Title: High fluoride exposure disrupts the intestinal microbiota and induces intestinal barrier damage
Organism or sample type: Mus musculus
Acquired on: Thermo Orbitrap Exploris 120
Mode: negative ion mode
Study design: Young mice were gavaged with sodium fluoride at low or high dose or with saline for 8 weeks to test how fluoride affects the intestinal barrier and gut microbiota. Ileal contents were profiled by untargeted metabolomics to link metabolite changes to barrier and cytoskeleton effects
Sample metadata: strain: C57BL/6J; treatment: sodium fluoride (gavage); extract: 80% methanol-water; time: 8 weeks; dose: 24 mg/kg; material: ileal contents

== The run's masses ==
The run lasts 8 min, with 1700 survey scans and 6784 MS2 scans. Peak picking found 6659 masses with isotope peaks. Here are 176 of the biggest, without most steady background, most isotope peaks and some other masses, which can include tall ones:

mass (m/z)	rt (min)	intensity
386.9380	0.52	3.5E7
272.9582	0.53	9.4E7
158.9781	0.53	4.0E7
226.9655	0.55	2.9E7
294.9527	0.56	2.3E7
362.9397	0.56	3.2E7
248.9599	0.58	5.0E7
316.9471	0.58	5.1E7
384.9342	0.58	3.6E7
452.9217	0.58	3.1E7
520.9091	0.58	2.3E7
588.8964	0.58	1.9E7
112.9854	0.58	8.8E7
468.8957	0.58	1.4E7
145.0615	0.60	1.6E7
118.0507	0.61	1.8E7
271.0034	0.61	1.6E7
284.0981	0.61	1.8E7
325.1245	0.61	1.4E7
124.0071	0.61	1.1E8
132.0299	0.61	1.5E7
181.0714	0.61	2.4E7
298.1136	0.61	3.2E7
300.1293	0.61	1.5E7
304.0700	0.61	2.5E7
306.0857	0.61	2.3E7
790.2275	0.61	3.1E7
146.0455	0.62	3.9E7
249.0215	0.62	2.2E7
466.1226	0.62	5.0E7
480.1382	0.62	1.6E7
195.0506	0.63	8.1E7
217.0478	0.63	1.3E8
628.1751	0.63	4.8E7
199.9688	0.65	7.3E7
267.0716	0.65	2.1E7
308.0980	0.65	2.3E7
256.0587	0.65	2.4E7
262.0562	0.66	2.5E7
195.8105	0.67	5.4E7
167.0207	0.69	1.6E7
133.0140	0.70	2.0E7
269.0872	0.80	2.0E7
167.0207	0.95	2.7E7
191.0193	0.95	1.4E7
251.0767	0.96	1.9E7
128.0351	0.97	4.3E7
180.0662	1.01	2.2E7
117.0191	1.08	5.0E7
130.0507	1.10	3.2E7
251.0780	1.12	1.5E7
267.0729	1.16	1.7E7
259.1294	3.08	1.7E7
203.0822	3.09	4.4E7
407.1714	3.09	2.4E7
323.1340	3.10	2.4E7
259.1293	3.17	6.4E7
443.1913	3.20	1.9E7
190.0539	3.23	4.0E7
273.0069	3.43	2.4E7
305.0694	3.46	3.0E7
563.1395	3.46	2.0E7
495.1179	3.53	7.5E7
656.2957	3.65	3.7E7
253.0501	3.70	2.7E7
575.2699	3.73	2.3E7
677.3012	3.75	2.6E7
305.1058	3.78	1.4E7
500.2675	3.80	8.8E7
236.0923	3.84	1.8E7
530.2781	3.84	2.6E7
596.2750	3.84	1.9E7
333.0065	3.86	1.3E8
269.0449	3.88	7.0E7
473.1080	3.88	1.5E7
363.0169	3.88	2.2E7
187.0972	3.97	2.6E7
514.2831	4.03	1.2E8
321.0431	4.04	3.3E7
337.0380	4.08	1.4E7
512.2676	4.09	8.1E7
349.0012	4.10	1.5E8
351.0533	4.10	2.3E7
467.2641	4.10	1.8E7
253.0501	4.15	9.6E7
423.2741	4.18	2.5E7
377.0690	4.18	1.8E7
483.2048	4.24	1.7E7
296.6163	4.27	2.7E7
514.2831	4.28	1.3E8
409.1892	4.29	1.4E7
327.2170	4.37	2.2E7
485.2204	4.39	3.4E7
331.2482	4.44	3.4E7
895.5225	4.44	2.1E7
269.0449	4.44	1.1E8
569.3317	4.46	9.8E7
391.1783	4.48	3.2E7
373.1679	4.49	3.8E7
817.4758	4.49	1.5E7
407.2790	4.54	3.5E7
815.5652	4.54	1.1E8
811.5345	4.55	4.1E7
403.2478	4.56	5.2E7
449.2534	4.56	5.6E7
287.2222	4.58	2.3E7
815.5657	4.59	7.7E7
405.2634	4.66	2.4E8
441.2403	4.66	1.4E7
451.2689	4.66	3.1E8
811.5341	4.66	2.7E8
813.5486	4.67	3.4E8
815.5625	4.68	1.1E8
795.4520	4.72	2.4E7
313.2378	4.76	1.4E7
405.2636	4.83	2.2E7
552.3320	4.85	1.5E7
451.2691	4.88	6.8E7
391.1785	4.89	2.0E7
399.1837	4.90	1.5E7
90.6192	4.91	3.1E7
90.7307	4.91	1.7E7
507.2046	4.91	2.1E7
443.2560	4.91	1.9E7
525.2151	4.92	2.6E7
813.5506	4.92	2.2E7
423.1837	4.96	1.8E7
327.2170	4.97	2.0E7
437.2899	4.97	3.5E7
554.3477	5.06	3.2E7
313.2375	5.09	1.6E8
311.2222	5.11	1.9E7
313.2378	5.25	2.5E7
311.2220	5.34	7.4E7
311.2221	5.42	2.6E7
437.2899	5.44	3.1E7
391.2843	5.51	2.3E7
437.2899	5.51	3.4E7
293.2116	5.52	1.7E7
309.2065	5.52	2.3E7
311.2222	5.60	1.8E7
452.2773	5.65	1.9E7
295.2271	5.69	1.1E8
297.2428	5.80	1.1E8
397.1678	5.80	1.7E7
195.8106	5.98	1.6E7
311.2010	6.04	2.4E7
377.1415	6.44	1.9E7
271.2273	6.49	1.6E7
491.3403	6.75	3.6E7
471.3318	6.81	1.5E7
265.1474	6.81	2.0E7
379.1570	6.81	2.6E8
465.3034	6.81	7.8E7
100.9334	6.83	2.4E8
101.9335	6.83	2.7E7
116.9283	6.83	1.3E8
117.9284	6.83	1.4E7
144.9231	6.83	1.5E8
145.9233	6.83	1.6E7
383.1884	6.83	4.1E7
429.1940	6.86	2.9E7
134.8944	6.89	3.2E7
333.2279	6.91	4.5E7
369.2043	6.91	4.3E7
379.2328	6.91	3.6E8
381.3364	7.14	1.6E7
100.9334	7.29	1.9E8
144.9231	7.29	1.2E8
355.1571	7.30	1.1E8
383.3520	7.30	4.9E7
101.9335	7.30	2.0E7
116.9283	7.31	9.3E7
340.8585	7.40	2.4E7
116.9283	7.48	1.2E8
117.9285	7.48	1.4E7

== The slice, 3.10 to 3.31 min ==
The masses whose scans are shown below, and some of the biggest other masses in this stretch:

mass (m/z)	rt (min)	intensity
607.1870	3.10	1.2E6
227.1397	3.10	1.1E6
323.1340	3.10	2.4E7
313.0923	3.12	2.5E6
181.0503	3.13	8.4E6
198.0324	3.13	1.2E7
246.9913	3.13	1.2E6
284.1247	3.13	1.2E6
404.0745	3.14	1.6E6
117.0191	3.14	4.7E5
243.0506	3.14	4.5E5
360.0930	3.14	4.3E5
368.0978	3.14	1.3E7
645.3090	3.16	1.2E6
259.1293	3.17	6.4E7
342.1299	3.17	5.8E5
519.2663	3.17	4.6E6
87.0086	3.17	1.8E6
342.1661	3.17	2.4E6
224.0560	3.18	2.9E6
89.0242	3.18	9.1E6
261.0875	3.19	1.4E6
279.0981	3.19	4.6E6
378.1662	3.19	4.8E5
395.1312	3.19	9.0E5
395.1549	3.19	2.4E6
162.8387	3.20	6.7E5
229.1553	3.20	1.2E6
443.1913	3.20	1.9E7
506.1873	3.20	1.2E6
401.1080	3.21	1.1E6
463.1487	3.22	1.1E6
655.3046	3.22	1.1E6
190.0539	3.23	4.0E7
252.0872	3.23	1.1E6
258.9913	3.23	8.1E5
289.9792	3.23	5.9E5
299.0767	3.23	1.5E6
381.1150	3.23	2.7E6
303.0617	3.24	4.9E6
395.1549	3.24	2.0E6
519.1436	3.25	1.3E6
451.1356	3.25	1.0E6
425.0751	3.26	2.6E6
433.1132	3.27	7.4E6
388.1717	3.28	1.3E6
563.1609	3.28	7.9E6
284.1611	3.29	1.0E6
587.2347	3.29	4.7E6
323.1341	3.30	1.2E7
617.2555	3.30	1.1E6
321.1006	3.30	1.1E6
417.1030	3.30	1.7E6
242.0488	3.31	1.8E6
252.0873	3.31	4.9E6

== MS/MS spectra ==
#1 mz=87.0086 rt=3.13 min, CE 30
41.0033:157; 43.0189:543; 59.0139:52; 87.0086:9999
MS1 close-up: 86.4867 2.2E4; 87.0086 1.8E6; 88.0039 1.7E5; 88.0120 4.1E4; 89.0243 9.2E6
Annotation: Composition C3H3O3-; not identified further. Possibly formed in the source. (p = 1.00).
Fragment ions:
- m/z 41.0033 C2HO- (loss of CH2O2)
- m/z 43.0189 C2H3O- (loss of CO2)
- m/z 59.0139 C2H3O2- (loss of CO)
- m/z 87.0086 C3H3O3- (precursor)

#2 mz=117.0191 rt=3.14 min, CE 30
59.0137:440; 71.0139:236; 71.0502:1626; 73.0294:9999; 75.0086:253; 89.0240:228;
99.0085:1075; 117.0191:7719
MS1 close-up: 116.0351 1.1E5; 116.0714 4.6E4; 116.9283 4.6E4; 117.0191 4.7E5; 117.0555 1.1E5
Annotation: Composition C4H5O4-; not identified further. (p = 1.00).
Fragment ions:
- m/z 59.0137 C2H3O2- (loss of C2H2O2)
- m/z 73.0294 C3H5O2- (loss of CO2)
- m/z 99.0085 C4H3O3- (loss of H2O)
- m/z 117.0191 C4H5O4- (precursor)

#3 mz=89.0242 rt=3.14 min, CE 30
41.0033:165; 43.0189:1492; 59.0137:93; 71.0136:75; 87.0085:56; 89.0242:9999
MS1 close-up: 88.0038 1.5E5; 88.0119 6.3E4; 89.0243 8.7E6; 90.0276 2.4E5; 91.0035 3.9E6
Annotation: Composition C3H5O3-; not identified further. Possibly formed in the source. (p = 1.00).
Fragment ions:
- m/z 41.0033 C2HO- (loss of CH4O2)
- m/z 43.0189 C2H3O- (loss of CH2O2)
- m/z 59.0137 C2H3O2- (loss of CH2O)
- m/z 71.0136 C3H3O2- (loss of H2O)
- m/z 89.0242 C3H5O3- (precursor)

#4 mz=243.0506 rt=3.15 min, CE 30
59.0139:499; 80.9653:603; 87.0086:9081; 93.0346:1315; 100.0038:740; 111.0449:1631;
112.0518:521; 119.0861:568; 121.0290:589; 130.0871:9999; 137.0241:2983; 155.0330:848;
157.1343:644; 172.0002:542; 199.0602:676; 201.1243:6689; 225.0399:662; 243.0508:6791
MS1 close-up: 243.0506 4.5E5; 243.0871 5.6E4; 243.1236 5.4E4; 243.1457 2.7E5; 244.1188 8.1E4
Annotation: Composition C10H11O7-; not identified further.

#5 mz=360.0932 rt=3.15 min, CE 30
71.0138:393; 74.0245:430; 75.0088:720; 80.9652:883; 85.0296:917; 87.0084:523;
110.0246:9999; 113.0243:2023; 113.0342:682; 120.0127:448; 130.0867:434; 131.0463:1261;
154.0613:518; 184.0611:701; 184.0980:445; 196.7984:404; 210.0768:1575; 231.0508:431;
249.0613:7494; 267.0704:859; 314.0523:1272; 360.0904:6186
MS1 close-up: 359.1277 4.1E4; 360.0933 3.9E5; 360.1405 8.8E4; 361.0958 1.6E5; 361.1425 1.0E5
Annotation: Precursor loses C2H6O to 314.0523. Low-mass fragments fit 113.0243 C5H5O3-, 110.0246 C5H4NO2-, 87.0084 C3H3O3-, 85.0296 C4H5O2-, 75.0088 C2H3O3-. No confident formula. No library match.

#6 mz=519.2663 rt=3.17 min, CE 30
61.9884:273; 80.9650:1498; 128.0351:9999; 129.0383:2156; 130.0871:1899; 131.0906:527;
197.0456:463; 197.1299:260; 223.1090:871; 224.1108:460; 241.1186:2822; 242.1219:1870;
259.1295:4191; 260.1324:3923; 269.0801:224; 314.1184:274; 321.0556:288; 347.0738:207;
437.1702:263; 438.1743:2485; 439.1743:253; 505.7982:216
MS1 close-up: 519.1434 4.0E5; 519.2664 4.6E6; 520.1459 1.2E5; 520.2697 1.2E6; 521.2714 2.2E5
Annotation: Composition C22H39N4O10-; not identified further. (p = 0.97). Likely class: Carboxylic acids and derivatives. Another ion of the same compound would help confirm this.
Fragment ions:
- m/z 128.0351 C5H6NO3-
- m/z 130.0871 C6H12NO2-
- m/z 223.1090 C11H15N2O3-
- m/z 241.1186 C11H17N2O4-
- m/z 259.1295 C11H19N2O5-

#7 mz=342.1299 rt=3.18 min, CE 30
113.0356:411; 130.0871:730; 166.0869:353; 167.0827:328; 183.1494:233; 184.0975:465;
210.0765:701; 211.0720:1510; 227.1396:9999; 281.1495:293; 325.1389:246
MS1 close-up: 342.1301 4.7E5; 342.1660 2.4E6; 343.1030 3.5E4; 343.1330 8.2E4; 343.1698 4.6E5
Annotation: Ion C14H20N3O7-, likely [M-H]- of C14H21N3O7; structure open. This scan alone may not settle the call. (p = 0.91) The spectrum may be mixed.
Chance of each structure for C14H21N3O7 [M-H]-:
- CC(C)C(NC(=O)C(CC(=O)O)NC(=O)C1CCC(=O)N1)C(=O)O (in silico): 0.16
- not listed: 0.84
Fragment ions:
- m/z 113.0356 C4H5N2O2-
- m/z 130.0871 C6H12NO2-
- m/z 184.0975 C9H14NO3-
- m/z 210.0765 C10H12NO4-
- m/z 211.0720 C9H11N2O4-
- m/z 227.1396 C11H19N2O3-

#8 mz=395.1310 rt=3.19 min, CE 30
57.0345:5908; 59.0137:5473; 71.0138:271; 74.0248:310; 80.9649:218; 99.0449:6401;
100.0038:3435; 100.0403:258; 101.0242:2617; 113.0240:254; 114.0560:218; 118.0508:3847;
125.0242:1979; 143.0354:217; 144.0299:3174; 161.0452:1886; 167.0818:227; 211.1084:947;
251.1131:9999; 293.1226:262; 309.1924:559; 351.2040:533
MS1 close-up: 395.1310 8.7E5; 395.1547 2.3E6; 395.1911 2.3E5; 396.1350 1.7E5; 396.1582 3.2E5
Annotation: Low-mass fragments fit 161.0452 C6H9O5-, 144.0299 C5H6NO4-, 125.0242 C6H5O3-, 118.0508 C4H8NO3-, 101.0242 C4H5O3-, 100.0038 C3H2NO3-, 99.0449 C5H7O2-, 59.0137 C2H3O2-, 57.0345 C3H5O-. No confident formula. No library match. The spectrum may be mixed.

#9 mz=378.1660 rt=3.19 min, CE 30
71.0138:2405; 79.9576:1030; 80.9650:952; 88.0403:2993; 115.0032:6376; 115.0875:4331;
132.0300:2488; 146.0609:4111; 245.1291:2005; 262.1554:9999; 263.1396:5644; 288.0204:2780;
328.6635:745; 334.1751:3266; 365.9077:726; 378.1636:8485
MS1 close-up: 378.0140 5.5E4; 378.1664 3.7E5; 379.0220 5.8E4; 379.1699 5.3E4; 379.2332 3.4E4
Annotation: Ranked ion formulas (unconfirmed): C18H24N3O6- 0.87. The first would be C18H25N3O6 as [M-H]-. Under C18H24N3O6-: assigned product ions: 263.1396 C14H19N2O3-, 262.1554 C14H20N3O2-, 245.1291 C14H17N2O2-, 146.0609 C9H8NO-, 132.0300 C4H6NO4-, 115.0875 C5H11N2O-, 115.0032 C4H3O4-, 88.0403 C3H6NO2-, 71.0138 C3H3O2-. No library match.

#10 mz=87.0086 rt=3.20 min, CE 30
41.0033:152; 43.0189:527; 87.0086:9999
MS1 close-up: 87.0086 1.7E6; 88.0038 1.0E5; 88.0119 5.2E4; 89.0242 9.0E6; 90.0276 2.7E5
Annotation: Composition C3H3O3-; not identified further. (p = 1.00).
Fragment ions:
- m/z 41.0033 C2HO- (loss of CH2O2)
- m/z 43.0189 C2H3O- (loss of CO2)
- m/z 87.0086 C3H3O3- (precursor)

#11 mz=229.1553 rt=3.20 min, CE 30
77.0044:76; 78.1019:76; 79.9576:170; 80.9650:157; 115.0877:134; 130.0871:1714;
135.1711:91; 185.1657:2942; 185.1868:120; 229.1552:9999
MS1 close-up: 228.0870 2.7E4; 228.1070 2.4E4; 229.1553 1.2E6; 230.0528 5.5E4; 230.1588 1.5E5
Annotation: Ion C11H21N2O3-, likely [M-H]- of C11H22N2O3; structure open. (p = 0.99). Likely class: Carboxylic acids and derivatives.
Chance of each structure for C11H22N2O3 [M-H]-:
- Valylleucine, CC(C)CC(NC(=O)C(N)C(C)C)C(=O)O: 0.19
- ValylIsoleucine, CCC(C)C(NC(=O)C(N)C(C)C)C(=O)O: 0.10
- not listed: 0.71
Fragment ions:
- m/z 115.0877 C5H11N2O-
- m/z 130.0871 C6H12NO2- (loss of C5H9NO)
- m/z 185.1657 C10H21N2O- (loss of CO2)
- m/z 229.1552 C11H21N2O3- (precursor)

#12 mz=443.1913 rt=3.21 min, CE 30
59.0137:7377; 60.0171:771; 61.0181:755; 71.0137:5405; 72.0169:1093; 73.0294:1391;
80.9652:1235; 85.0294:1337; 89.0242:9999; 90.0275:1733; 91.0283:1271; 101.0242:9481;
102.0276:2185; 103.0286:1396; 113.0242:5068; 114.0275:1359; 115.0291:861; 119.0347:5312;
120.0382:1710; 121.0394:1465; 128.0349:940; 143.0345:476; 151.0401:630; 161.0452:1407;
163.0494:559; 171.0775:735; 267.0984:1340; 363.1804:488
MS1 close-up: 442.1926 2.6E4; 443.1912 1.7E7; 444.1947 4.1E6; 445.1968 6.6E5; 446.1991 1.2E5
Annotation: Composition C21H31O10-; not identified further. (p = 1.00). Likely class: Prenol lipids.
Fragment ions:
- m/z 59.0137 C2H3O2-
- m/z 71.0137 C3H3O2-
- m/z 73.0294 C3H5O2-
- m/z 85.0294 C4H5O2-
- m/z 89.0242 C3H5O3-
- m/z 101.0242 C4H5O3-
- m/z 113.0242 C5H5O3-
- m/z 119.0347 C4H7O4-
- m/z 143.0345 C6H7O4-
- m/z 151.0401 C8H7O3-
- m/z 161.0452 C6H9O5-
- m/z 363.1804 C20H27O6- (loss of CH4O4)

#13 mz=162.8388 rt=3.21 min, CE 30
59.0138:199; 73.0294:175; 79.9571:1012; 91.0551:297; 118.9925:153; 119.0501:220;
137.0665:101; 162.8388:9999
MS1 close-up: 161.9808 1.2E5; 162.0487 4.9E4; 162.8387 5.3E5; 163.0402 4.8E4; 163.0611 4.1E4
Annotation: No confident formula. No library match.

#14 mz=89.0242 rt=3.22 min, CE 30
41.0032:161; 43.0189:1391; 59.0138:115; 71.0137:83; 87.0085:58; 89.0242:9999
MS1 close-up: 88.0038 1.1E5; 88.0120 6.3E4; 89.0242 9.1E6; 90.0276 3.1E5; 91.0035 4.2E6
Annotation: Composition C3H5O3-; not identified further. Possibly formed in the source. (p = 1.00).
Fragment ions:
- m/z 41.0032 C2HO- (loss of CH4O2)
- m/z 43.0189 C2H3O- (loss of CH2O2)
- m/z 59.0138 C2H3O2- (loss of CH2O)
- m/z 71.0137 C3H3O2- (loss of H2O)
- m/z 89.0242 C3H5O3- (precursor)

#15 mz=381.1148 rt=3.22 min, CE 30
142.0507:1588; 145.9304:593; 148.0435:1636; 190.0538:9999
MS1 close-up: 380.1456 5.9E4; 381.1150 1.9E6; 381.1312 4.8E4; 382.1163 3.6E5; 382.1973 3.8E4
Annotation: Composition C14H25N2O6S2-; not identified further. (p = 1.00). Likely class: Carboxylic acids and derivatives.
Fragment ions:
- m/z 142.0507 C6H8NO3-
- m/z 148.0435 C5H10NO2S-
- m/z 190.0538 C7H12NO3S-

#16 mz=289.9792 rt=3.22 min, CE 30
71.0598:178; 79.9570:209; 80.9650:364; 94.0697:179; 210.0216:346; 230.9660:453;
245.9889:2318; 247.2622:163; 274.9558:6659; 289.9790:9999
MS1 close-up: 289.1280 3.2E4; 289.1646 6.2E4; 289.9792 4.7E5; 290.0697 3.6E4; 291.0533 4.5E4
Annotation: Precursor loses CO2 to 245.9889. Ranked ion formulas (unconfirmed): C9H8NO6S2- 0.88. The first would be C9H9NO6S2 as [M-H]-. Under C9H8NO6S2-: fragment formulas: 245.9889 C8H8NO4S2-, 80.9650 HO3S-. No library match.

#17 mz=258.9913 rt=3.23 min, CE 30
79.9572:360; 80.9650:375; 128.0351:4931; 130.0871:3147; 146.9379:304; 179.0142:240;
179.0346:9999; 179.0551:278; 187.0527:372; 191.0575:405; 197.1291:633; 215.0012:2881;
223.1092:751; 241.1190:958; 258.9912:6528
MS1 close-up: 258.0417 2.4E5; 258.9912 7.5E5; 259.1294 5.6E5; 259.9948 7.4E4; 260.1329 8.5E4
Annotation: Ion C9H7O7S-, likely [M-H]- of C9H8O7S; structure open. (p = 0.97).
Chance of each structure for C9H8O7S [M-H]-:
- 2-hydroxy-3-(4-sulfooxyphenyl)prop-2-enoic acid, O=C(O)C(O)=Cc1ccc(OS(=O)(=O)O)cc1: 0.07
- caffeic acid 3-sulfate, O=C(O)C=Cc1ccc(O)c(OS(=O)(=O)O)c1: 0.06
- Caffeic acid 4-O-sulfate, O=C(O)C=Cc1ccc(OS(=O)(=O)O)c(O)c1: 0.05
- not listed: 0.82
Fragment ions:
- m/z 179.0346 C9H7O4- (loss of SO3)
- m/z 215.0012 C8H7O5S- (loss of CO2)
- m/z 258.9912 C9H7O7S- (precursor)

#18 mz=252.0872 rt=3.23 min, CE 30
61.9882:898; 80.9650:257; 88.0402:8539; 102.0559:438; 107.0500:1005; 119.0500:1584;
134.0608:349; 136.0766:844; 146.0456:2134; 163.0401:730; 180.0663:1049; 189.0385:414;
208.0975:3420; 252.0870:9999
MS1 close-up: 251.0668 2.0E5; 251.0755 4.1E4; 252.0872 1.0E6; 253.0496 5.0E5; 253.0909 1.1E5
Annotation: Level 2: N-Lactoyl-tyrosine (N-Lac-Tyr) | C12H15NO5 | [M-H]- | CC(O)C(O)=NC(Cc1ccc(O)cc1)C(=O)O. Belongs to Organic acids and derivatives / Carboxylic acids and derivatives.
Fragment ions:
- m/z 88.0402 C3H6NO2-
- m/z 102.0559 C4H8NO2-
- m/z 107.0500 C7H7O- (piece *Cc1ccc(O)cc1)
- m/z 119.0500 C8H7O-
- m/z 134.0608 C8H8NO-
- m/z 136.0766 C8H10NO-
- m/z 146.0456 C5H8NO4- (piece *C(N=C(O)C(C)O)C(=O)O)
- m/z 163.0401 C9H7O3- (piece *C(Cc1ccc(O)cc1)C(=O)O)
- m/z 180.0663 C9H10NO3- (loss of C3H4O2)
- m/z 208.0975 C11H14NO3- (loss of CO2)
- m/z 252.0870 C12H14NO5- (precursor)

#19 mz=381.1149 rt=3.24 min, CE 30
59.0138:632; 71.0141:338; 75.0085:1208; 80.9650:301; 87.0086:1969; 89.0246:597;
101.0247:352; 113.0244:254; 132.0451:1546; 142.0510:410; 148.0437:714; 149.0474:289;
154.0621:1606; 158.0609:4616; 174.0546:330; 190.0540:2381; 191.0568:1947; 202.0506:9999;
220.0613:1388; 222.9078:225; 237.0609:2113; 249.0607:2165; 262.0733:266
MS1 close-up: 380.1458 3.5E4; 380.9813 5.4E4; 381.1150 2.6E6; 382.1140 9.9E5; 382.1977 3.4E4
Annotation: Composition C14H25N2O6S2-; not identified further. This scan alone may not settle the call. (p = 0.98).
Fragment ions:
- m/z 59.0138 C2H3O2-
- m/z 75.0085 C2H3O3-
- m/z 87.0086 C3H3O3-
- m/z 89.0246 C3H5O3-
- m/z 132.0451 C8H6NO-
- m/z 142.0510 C6H8NO3-
- m/z 148.0437 C5H10NO2S-
- m/z 158.0609 C10H8NO-
- m/z 190.0540 C7H12NO3S-
- m/z 191.0568 C8H15OS2-
- m/z 202.0506 C11H8NO3-
- m/z 220.0613 C11H10NO4-

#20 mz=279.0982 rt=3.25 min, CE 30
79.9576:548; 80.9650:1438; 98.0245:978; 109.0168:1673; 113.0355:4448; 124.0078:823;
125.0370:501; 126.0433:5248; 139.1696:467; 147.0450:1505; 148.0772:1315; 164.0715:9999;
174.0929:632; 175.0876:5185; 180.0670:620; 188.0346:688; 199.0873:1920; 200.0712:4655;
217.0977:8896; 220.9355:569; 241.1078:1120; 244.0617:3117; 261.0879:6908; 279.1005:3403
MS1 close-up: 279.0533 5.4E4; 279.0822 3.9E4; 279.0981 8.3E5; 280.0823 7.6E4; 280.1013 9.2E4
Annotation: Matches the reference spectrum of Asp-Phe. Formula C13H16N2O5, ion [M-H]-, structure NC(CC(=O)O)C(O)=NC(Cc1ccccc1)C(=O)O. Belongs to Organic acids and derivatives / Carboxylic acids and derivatives.
Fragment ions:
- m/z 98.0245 C4H4NO2-
- m/z 109.0168 C5H3NO2-•
- m/z 113.0355 C4H5N2O2-
- m/z 126.0433 C5H6N2O2-•
- m/z 147.0450 C9H7O2- (piece *C(Cc1ccccc1)C(=O)O)
- m/z 148.0772 C9H10NO-
- m/z 164.0715 C9H10NO2-
- m/z 174.0929 C11H12NO-
- m/z 175.0876 C10H11N2O-
- m/z 199.0873 C12H11N2O- (loss of CH4O4)
- m/z 200.0712 C12H10NO2- (loss of CH5NO3)
- m/z 217.0977 C12H13N2O2- (loss of CH2O3)
- m/z 244.0617 C13H10NO4- (loss of H2O + NH3)
- m/z 261.0879 C13H13N2O4- (loss of H2O)
- m/z 279.1005 C13H15N2O5- (precursor)

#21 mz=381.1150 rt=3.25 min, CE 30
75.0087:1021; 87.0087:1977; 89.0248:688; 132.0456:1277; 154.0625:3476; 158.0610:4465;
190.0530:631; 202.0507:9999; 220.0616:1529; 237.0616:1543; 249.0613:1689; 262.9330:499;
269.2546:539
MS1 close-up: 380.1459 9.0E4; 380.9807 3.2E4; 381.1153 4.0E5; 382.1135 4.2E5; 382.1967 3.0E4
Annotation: Composition C14H25N2O6S2-; not identified further. This scan alone may not settle the call. (p = 0.97).
Fragment ions:
- m/z 75.0087 C2H3O3-
- m/z 87.0087 C3H3O3-
- m/z 89.0248 C3H5O3-
- m/z 132.0456 C8H6NO-
- m/z 154.0625 C8H10O3-•
- m/z 158.0610 C10H8NO-
- m/z 202.0507 C11H8NO3-
- m/z 220.0616 C11H10NO4-
- m/z 237.0616 C9H17O3S2-
- m/z 249.0613 C10H17O3S2-

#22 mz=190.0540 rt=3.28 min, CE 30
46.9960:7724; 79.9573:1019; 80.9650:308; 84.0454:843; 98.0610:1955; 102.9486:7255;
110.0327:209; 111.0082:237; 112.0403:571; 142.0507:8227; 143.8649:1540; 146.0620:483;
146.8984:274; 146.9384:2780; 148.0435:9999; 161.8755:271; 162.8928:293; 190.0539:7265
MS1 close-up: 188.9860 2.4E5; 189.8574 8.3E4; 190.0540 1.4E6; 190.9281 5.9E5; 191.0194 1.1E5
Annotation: Tentative: N-acetyl-dl-methionine (C7H13NO3S, [M-H]-), S(C)CCC(NC(C)=O)C(=O)O, or a close isomer. Class: Organic acids and derivatives / Carboxylic acids and derivatives.
Fragment ions:
- m/z 46.9960 CH3S-
- m/z 84.0454 C4H6NO-
- m/z 98.0610 C5H8NO- (loss of C2H4O2S)
- m/z 112.0403 C5H6NO2- (loss of C2H6OS)
- m/z 142.0507 C6H8NO3- (loss of CH4S)
- m/z 148.0435 C5H10NO2S- (loss of C2H2O)
- m/z 190.0539 C7H12NO3S- (precursor)

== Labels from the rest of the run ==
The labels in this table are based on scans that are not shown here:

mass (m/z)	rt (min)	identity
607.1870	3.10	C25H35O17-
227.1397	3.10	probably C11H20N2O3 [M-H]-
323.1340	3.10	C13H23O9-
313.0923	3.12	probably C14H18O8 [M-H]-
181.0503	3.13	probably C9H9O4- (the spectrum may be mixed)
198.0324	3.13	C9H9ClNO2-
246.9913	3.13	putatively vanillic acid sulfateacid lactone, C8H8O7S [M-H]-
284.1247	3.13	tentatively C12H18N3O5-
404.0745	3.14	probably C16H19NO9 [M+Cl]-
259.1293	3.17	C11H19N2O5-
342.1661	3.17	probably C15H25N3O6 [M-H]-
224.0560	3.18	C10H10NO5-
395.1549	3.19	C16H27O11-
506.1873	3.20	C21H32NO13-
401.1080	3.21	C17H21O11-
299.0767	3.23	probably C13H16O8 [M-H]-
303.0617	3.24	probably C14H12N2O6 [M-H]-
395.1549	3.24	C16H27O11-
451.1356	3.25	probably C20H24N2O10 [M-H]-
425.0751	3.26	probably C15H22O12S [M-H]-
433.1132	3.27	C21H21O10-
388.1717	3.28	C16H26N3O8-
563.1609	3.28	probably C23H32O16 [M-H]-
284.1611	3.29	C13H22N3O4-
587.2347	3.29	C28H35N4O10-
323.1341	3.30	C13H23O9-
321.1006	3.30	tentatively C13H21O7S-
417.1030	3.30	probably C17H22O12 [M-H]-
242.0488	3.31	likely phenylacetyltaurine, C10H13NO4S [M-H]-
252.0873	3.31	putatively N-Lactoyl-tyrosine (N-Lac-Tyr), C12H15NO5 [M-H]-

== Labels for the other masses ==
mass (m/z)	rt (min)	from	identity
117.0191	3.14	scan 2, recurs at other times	C4H5O4- (perhaps background, or a peak's tail)
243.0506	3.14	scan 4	probably C10H11O7-
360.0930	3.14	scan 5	unassigned
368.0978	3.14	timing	probably [M-H]- of the molecule that gives 404.0745 (C16H19NO9)
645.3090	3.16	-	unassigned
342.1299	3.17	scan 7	probably C14H21N3O7 [M-H]- (the spectrum may be mixed)
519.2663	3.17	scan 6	probably C22H39N4O10-
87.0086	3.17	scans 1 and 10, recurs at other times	C3H3O3- (perhaps background, or a peak's tail)
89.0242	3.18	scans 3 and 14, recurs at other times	C3H5O3- (perhaps background, or a peak's tail)
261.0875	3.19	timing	probably [M-H-H2O]- of the molecule that gives 279.0981 (putatively Asp-Phe)
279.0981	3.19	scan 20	putatively Asp-Phe, C13H16N2O5 [M-H]-
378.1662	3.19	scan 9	unassigned
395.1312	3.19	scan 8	unassigned
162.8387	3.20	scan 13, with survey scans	probably an isotope peak of 160.8417
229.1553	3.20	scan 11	probably C11H22N2O3 [M-H]-
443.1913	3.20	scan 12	C21H31O10-
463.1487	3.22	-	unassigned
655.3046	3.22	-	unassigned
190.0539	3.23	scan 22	tentatively N-acetyl-dl-methionine or an isomer, C7H13NO3S [M-H]-
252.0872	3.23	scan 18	putatively N-Lactoyl-tyrosine (N-Lac-Tyr), C12H15NO5 [M-H]-
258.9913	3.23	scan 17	probably C9H8O7S [M-H]-
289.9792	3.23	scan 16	unassigned
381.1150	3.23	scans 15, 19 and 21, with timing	probably [2M-H]- of the molecule that gives 190.0539 (tentatively N-acetyl-dl-methionine or an isomer)
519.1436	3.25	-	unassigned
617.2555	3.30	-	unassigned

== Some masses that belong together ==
- At 3.14 min, 2 masses probably come from one molecule, C16H19NO9: 404.0745 [M+Cl]- and 368.0978 [M-H]-.
- At 3.19 min, 2 masses probably come from one molecule, putatively Asp-Phe (C13H16N2O5): 279.0981 [M-H]- and 261.0875 [M-H-H2O]-.
- At 3.23 min, 2 masses probably come from one molecule, tentatively N-acetyl-dl-methionine or an isomer (C7H13NO3S): 190.0539 [M-H]- and 381.1150 [2M-H]-.